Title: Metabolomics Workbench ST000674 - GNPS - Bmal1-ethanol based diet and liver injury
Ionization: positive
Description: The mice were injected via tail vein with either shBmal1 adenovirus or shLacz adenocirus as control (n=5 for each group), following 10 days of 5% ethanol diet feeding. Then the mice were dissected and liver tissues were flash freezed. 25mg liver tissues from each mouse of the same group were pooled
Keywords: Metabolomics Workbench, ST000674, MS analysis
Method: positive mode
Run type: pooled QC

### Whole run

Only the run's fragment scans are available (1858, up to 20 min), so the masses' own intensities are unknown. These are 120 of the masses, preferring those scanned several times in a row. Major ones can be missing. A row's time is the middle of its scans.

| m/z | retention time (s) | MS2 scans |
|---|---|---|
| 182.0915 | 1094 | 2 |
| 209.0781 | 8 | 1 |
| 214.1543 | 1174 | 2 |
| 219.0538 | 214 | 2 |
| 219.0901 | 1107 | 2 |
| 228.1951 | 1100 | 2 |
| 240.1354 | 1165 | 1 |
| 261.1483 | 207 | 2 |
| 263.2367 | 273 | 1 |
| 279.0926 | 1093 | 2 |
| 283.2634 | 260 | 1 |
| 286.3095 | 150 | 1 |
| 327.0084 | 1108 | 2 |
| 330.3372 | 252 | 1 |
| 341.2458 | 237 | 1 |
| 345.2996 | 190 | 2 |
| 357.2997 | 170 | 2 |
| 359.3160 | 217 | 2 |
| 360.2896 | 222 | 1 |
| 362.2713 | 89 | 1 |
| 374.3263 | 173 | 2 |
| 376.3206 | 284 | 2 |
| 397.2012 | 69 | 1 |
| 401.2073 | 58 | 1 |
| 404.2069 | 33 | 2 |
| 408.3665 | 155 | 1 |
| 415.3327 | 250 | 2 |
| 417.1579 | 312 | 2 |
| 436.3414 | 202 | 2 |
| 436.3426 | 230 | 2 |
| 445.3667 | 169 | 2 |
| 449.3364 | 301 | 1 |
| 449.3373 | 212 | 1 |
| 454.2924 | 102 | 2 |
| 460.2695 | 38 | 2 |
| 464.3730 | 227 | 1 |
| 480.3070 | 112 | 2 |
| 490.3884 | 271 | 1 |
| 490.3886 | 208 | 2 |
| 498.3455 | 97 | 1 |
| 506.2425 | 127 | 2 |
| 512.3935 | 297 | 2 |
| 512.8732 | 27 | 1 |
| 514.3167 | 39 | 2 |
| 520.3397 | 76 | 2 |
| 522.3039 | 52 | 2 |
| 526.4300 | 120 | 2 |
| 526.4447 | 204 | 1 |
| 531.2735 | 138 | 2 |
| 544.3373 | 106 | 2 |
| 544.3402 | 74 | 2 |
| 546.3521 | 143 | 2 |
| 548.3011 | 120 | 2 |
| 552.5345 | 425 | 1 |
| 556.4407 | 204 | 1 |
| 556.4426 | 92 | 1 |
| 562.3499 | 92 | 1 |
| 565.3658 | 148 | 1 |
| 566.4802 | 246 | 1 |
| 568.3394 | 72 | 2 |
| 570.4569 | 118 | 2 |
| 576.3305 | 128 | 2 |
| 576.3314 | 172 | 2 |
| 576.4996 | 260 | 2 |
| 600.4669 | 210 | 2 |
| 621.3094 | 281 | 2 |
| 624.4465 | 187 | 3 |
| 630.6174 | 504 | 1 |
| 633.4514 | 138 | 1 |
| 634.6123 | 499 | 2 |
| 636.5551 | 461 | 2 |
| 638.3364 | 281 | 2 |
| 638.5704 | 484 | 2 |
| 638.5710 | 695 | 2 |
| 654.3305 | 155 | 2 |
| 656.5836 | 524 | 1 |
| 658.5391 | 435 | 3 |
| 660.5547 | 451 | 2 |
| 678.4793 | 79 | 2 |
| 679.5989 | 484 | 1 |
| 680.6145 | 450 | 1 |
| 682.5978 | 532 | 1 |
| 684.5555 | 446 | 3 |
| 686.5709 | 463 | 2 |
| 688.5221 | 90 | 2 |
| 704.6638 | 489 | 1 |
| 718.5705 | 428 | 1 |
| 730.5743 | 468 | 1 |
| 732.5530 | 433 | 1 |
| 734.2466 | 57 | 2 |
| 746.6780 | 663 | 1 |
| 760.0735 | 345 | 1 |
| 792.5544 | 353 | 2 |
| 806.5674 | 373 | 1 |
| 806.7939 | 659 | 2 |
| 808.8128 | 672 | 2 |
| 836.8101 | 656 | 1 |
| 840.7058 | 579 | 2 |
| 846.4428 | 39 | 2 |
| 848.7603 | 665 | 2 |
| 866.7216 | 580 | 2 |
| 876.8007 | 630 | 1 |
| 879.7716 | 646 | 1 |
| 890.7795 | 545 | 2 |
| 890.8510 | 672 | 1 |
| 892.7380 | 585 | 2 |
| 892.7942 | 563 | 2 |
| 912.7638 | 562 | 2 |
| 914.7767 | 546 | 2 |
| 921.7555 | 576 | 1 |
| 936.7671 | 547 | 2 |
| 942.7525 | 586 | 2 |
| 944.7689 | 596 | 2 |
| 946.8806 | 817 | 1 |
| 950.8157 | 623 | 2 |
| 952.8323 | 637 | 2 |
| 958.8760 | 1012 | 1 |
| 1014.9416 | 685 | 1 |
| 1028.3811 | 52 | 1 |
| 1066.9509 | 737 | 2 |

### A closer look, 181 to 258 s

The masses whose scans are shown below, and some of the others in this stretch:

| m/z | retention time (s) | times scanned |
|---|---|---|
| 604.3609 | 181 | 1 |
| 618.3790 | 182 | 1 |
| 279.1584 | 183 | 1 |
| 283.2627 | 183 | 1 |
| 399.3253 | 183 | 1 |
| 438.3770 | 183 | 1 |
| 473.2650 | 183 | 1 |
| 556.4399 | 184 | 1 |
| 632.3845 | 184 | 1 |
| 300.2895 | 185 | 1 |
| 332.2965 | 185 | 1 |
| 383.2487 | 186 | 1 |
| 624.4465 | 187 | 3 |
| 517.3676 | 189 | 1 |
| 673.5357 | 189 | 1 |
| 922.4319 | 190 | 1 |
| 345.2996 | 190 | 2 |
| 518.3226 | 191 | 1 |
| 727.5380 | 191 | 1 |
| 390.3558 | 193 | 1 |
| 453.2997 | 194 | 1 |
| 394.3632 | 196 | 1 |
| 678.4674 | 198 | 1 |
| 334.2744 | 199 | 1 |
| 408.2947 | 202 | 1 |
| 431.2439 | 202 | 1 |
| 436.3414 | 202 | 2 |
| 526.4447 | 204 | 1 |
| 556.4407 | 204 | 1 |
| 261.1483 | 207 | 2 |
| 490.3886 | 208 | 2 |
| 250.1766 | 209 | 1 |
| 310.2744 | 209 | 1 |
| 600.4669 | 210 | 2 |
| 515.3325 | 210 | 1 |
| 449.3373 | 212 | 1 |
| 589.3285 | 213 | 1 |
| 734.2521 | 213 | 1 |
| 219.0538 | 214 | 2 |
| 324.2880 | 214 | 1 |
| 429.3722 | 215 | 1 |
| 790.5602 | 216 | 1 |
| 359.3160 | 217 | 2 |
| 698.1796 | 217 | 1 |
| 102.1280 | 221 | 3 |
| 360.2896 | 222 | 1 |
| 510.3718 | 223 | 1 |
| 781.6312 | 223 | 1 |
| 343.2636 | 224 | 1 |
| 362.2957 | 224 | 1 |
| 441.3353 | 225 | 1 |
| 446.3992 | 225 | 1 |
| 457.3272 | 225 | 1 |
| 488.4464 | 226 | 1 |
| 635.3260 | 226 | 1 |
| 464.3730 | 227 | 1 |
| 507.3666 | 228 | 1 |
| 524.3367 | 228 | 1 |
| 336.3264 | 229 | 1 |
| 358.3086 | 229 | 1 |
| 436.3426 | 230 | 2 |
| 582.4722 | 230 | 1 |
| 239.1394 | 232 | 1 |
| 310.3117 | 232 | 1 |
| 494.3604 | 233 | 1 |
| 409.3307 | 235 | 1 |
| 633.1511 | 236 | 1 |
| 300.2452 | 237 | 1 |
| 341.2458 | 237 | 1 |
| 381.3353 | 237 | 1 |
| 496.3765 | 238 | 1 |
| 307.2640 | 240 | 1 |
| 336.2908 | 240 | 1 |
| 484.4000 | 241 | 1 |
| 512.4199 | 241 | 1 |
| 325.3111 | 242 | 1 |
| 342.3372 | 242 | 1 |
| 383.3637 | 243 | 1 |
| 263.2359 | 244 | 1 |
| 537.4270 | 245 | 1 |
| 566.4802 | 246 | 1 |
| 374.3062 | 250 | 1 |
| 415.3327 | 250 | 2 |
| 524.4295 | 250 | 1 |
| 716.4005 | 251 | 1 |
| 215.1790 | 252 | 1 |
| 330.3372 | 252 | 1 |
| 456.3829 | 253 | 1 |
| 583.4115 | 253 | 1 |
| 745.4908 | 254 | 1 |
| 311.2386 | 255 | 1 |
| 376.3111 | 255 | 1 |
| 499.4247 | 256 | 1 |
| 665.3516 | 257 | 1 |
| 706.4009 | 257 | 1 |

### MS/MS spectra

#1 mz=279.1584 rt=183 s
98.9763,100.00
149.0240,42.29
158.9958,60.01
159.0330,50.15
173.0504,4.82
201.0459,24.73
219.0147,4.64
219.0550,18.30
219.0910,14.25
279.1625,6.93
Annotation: Probably not a sample metabolite as such: calcium adduct ion, CaC10H27N2O4+. Confidence 0.73.

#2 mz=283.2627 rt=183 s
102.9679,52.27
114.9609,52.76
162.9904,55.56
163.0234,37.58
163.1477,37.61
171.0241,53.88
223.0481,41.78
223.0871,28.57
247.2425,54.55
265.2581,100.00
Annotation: Precursor loses 2 H2O to 247.2425.

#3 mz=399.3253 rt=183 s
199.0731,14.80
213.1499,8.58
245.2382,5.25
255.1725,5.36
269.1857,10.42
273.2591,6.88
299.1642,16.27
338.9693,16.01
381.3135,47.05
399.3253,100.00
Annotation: Best ion formula, uncertain: C27H43O2+.

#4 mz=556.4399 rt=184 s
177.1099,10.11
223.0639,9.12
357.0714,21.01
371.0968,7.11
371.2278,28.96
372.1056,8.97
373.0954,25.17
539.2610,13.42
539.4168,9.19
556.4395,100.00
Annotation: Precursor loses NH3 to 539.4168.

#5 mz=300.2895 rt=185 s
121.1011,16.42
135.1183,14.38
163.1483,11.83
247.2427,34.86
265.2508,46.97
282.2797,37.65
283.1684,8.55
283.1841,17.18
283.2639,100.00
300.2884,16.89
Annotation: Ion formula C18H38NO2+; adduct and structure open. This scan alone may not settle the call. Confidence 0.98.
Peak assignments:
- 121.1011: C9H13+
- 163.1483: C12H19+
- 247.2427: C18H31+ loss of 2 H2O + NH3
- 282.2797: C18H36NO+ loss of H2O
- 283.2639: C18H35O2+ loss of NH3
- 300.2884: C18H38NO2+ precursor

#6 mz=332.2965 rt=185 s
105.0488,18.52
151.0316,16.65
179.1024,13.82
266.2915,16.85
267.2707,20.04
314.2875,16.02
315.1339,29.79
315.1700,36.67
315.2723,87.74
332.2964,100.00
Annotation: Precursor loses NH3 to 315.2723, H2O to 314.2875.

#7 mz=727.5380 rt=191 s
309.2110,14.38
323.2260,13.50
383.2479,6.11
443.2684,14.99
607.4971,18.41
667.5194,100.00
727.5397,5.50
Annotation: Precursor loses C2H4O2 to 667.5194. Formula candidates: C40H76N2O7P+ 0.37; C38H81O8P2+ 0.16.

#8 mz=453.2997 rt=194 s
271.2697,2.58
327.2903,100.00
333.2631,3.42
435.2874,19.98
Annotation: Ion C22H46O7P+, likely [M+H]+ of C22H45O7P; structure open. Confidence 0.77. Class: Glycerophospholipids.
Candidates for C22H45O7P [M+H]+, with the chance of each:
- CCCCCCCCCCCCCCCCC(=O)OCC(O)COP(=O)(O)OCC (in silico), p=5%
- CCCCCCCCCCCCCCCCC(=O)OCC(O)COP(=O)(OC)OC (in silico), p=5%
- none of these, p=90%
Peak assignments:
- 327.2903: C20H39O3+ loss of C2H7O4P
- 435.2874: C22H44O6P+ loss of H2O

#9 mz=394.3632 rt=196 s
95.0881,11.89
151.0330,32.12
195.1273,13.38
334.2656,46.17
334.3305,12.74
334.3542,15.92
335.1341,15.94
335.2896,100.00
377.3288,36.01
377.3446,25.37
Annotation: Precursor loses C3H9N to 335.2896.

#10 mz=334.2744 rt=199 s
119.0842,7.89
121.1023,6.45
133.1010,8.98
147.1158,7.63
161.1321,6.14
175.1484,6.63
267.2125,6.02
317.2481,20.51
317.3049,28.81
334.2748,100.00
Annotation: Precursor loses NH3 to 317.2481. Small ions: 161.1321 C12H17+, 133.1010 C10H13+.

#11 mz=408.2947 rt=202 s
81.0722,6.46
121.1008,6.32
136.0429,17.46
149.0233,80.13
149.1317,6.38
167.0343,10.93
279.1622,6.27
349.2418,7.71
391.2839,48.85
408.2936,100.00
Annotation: Small ions: 121.1008 C9H13+.

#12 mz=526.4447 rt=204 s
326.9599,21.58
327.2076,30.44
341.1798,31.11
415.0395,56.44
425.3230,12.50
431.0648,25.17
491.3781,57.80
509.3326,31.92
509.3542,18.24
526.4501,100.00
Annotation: Best ion formula, uncertain: C31H60NO5+. The call may need more than this one scan.

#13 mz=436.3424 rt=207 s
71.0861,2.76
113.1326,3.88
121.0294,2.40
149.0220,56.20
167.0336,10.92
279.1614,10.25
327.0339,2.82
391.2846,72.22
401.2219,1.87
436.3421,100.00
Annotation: Ion C26H46NO4+, likely [M+NH4]+ of C26H42O4; structure open. Confidence 0.94. Class: Benzene and substituted derivatives.
Peak assignments:
- 113.1326: C8H17+
- 167.0336: C8H7O4+
- 391.2846: C24H39O4+ loss of C2H7N
- 436.3421: C26H46NO4+ precursor

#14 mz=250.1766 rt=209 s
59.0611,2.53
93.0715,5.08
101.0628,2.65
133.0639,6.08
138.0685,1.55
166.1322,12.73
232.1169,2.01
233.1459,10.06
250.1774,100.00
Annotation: Best ion formula, uncertain: C13H25NNaO2+. Another ion of the same compound would help confirm this.

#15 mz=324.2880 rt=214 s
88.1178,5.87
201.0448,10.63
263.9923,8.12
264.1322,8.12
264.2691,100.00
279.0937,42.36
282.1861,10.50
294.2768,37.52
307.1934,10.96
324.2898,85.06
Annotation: A weak lead: Cer 20:1;O2, C20H39NO3, [M+H-H2O]+.

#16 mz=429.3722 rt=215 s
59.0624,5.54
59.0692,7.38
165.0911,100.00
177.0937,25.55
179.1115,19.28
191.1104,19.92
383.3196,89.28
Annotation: Best ion formula, uncertain: C29H49O2+.

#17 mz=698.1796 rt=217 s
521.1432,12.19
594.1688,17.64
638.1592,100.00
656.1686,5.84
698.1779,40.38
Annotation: Precursor loses C2H4O2 to 638.1592. Formula candidates: C25H37N3O18P+ 0.08.

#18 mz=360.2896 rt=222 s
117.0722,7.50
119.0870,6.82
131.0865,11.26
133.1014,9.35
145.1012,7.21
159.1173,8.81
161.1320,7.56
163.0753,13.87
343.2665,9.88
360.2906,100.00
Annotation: Best ion formula, uncertain: C23H38NO2+. This scan alone may not settle the call.

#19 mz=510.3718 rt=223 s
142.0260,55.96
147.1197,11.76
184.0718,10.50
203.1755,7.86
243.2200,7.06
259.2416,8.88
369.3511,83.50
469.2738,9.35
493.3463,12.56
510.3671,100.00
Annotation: Precursor loses NH3 to 493.3463.

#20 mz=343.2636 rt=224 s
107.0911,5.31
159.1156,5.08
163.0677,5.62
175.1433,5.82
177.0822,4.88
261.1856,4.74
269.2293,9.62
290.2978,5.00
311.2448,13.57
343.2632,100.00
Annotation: Best ion formula, uncertain: C23H35O2+. This scan alone may not settle the call.

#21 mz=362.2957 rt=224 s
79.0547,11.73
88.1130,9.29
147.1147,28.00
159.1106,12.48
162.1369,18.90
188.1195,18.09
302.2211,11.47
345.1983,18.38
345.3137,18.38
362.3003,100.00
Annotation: Small ions: 88.1130 C5H14N+, 79.0547 C6H7+.

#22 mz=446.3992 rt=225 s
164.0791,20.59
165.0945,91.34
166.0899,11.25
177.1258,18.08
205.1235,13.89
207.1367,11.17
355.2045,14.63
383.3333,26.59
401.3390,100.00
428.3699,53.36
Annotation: Best ion formula, uncertain: C29H52NO2+.

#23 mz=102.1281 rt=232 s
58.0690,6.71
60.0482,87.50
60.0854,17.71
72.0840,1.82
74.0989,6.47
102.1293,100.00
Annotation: Best ion formula, uncertain: C6H16N+.

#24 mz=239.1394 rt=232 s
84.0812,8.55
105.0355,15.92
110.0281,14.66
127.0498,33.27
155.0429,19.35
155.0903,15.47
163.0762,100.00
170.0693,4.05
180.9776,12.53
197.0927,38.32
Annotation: Precursor loses C3H6 to 197.0927. Small ions: 127.0498 C5H7N2O2+, 84.0812 C5H10N+. Formula candidates: C12H19N2O3+ 0.17.

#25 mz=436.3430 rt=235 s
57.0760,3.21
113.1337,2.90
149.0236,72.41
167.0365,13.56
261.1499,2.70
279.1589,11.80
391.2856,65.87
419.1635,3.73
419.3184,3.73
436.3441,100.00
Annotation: Ion C26H46NO4+, likely [M+NH4]+ of C26H42O4; structure open. Confidence 0.94. Class: Benzene and substituted derivatives.
Peak assignments:
- 113.1337: C8H17+
- 149.0236: C8H5O3+
- 279.1589: C16H23O4+ loss of C10H23N
- 391.2856: C24H39O4+ loss of C2H7N
- 419.3184: C26H43O4+ loss of NH3
- 436.3441: C26H46NO4+ precursor

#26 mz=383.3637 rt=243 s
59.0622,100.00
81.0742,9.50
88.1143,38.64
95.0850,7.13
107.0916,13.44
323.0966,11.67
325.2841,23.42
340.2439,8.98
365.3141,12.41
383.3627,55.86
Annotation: Best ion formula, uncertain: C23H47N2O2+. Another ion of the same compound would help confirm this.

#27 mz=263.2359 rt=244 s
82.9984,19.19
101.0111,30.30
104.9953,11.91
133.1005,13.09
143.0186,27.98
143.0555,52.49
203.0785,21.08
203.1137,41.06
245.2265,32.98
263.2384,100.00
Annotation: Best ion formula, uncertain: C18H31O+. Much of the strong signal is not assigned to this ion.

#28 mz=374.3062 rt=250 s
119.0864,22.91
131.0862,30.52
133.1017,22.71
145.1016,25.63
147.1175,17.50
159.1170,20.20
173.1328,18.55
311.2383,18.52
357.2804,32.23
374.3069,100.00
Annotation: Best ion formula, uncertain: C24H40NO2+. Confidence 0.69.
Peak assignments:
- 119.0864: C9H11+
- 131.0862: C10H11+
- 133.1017: C10H13+
- 145.1016: C11H13+
- 147.1175: C11H15+
- 159.1170: C12H15+
- 173.1328: C13H17+
- 311.2383: C22H31O+
- 357.2804: C24H37O2+ loss of NH3
- 374.3069: C24H40NO2+ precursor

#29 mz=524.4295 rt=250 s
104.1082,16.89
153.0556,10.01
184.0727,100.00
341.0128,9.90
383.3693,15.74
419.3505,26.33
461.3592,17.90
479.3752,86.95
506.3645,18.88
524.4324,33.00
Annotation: Precursor loses C2H7N to 479.3752. Small ions: 153.0556 C8H9O3+.

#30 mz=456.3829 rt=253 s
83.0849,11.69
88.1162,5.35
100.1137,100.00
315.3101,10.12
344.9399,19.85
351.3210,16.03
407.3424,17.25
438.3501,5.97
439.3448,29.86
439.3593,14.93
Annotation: Precursor loses NH3 to 439.3593. Small ions: 83.0849 C6H11+.

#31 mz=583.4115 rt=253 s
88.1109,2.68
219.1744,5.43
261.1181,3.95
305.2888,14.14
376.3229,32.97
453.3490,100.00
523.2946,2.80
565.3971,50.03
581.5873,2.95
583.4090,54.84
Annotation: Best ion formula, uncertain: C32H59N2O5S+. Confidence 0.56.
Peak assignments:
- 219.1744: C15H23O+
- 376.3229: C24H42NO2+
- 453.3490: C29H45N2O2+
- 583.4090: C32H59N2O5S+ precursor

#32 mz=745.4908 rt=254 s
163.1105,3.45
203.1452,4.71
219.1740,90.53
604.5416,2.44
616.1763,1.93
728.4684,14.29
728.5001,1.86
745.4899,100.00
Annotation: Tentatively CC(C)(C)c1cc(Cn2c(=O)n(Cc3cc(C(C)(C)C)c(O)c(C(C)(C)C)c3)c(=O)n(Cc3cc(C(C)(C)C)c(O)c(C(C)(C)C)c3)c2=O)ccc1O (C44H61N3O6, [M+NH4]+). Confidence 0.67. Class: Benzene and substituted derivatives.
Candidates for C44H61N3O6 [M+NH4]+, with the chance of each:
- CC(C)(C)c1cc(Cn2c(=O)n(Cc3cc(C(C)(C)C)c(O)c(C(C)(C)C)c3)c(=O)n(Cc3cc(C(C)(C)C)c(O)c(C(C)(C)C)c3)c2=O)ccc1O, p=67%
- none of these, p=33%
Peak assignments:
- 219.1740: C15H23O+
- 728.4684: C44H62N3O6+ loss of NH3
- 745.4899: C44H65N4O6+ precursor

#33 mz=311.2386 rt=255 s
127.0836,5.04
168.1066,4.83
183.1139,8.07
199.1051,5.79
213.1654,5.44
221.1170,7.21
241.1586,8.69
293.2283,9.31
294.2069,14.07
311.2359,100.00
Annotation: Precursor loses H2O to 293.2283.

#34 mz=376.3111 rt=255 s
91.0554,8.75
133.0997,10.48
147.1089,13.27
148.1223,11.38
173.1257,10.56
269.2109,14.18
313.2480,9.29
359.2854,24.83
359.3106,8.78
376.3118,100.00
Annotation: Precursor loses NH3 to 359.2854.

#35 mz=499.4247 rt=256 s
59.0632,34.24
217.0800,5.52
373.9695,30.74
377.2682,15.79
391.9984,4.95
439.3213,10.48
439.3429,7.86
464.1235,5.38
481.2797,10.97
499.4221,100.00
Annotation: Best ion formula, uncertain: C32H55N2O2+. Another ion of the same compound would help confirm this.

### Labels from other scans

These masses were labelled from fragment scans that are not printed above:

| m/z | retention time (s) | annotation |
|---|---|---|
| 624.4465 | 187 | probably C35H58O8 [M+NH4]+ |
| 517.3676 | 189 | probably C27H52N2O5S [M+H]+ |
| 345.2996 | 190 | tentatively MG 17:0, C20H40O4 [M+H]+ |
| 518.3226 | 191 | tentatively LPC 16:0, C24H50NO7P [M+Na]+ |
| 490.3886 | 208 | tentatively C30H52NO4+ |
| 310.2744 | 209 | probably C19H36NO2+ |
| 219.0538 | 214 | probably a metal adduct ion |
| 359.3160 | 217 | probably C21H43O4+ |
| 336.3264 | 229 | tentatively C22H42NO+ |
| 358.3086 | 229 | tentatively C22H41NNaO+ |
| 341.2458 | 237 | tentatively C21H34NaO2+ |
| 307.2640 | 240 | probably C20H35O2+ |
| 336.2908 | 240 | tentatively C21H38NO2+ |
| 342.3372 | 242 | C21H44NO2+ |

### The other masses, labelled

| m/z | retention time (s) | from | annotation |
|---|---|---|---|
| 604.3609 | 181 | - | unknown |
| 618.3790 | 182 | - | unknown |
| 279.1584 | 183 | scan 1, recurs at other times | probably a calcium adduct ion (perhaps background, or a peak's tail) |
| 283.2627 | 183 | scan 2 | unknown |
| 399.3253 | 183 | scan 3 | tentatively C27H43O2+ |
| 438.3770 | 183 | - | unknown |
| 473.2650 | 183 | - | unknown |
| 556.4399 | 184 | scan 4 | unknown |
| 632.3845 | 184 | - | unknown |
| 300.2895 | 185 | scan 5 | probably C18H38NO2+ |
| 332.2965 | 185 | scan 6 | unknown |
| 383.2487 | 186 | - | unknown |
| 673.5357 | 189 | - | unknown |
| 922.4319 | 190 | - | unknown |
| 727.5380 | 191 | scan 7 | unknown |
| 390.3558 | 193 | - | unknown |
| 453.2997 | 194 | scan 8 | probably C22H45O7P [M+H]+ |
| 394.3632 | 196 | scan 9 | unknown |
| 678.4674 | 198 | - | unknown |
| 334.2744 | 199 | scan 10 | unknown |
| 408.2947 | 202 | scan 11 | unknown |
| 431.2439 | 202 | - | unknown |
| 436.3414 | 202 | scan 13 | probably C26H42O4 [M+NH4]+ |
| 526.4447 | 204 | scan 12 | tentatively C31H60NO5+ |
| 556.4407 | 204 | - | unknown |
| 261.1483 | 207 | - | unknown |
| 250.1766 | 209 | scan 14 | tentatively C13H25NNaO2+ |
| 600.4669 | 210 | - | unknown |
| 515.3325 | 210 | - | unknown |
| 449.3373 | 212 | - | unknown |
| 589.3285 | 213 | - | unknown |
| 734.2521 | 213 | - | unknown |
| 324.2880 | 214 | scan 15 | tentatively Cer 20:1;O2, C20H39NO3 [M+H-H2O]+ |
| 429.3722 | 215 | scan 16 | tentatively C29H49O2+ |
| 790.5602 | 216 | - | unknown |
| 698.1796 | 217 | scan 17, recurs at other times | unknown (perhaps background, or a peak's tail) |
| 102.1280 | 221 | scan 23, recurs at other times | tentatively C6H16N+ (perhaps background, or a peak's tail) |
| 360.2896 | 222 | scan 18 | tentatively C23H38NO2+ |
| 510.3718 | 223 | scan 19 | unknown |
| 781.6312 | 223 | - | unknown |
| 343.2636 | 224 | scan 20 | tentatively C23H35O2+ |
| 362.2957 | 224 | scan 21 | unknown |
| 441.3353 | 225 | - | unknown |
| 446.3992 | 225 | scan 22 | tentatively C29H52NO2+ |
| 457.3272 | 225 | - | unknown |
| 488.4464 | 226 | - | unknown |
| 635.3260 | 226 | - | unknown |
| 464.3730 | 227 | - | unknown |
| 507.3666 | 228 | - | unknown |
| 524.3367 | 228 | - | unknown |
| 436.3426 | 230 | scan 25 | probably C26H42O4 [M+NH4]+ |
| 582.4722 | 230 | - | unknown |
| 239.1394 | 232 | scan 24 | unknown |
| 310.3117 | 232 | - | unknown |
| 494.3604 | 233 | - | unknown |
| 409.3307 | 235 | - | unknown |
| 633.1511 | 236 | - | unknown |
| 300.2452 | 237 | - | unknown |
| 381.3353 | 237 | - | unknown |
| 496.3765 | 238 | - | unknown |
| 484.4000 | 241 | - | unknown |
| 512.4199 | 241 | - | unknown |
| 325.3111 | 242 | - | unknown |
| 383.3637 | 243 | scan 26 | tentatively C23H47N2O2+ |
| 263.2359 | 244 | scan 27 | tentatively C18H31O+ (the spectrum may be mixed) |
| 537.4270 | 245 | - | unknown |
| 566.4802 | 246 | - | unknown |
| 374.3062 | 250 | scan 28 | tentatively C24H40NO2+ |
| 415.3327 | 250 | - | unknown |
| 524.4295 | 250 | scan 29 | unknown |
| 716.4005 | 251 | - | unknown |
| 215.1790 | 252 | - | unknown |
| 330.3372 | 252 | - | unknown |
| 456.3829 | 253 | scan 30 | unknown |
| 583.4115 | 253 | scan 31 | tentatively C32H59N2O5S+ |
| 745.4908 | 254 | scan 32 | tentatively CC(C)(C)c1cc(Cn2c(=O)n(Cc3cc(C(C)(C)C)c(O)c(C(C)(C)C)c3)c(=O)n(Cc3cc(C(C)(C)C)c(O)c(C(C)(C)C)c3)c2=O)ccc1O, C44H61N3O6 [M+NH4]+, usually a lab contaminant |
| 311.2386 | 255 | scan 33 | unknown |
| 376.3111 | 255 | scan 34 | unknown |
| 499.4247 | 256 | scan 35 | tentatively C32H55N2O2+ |
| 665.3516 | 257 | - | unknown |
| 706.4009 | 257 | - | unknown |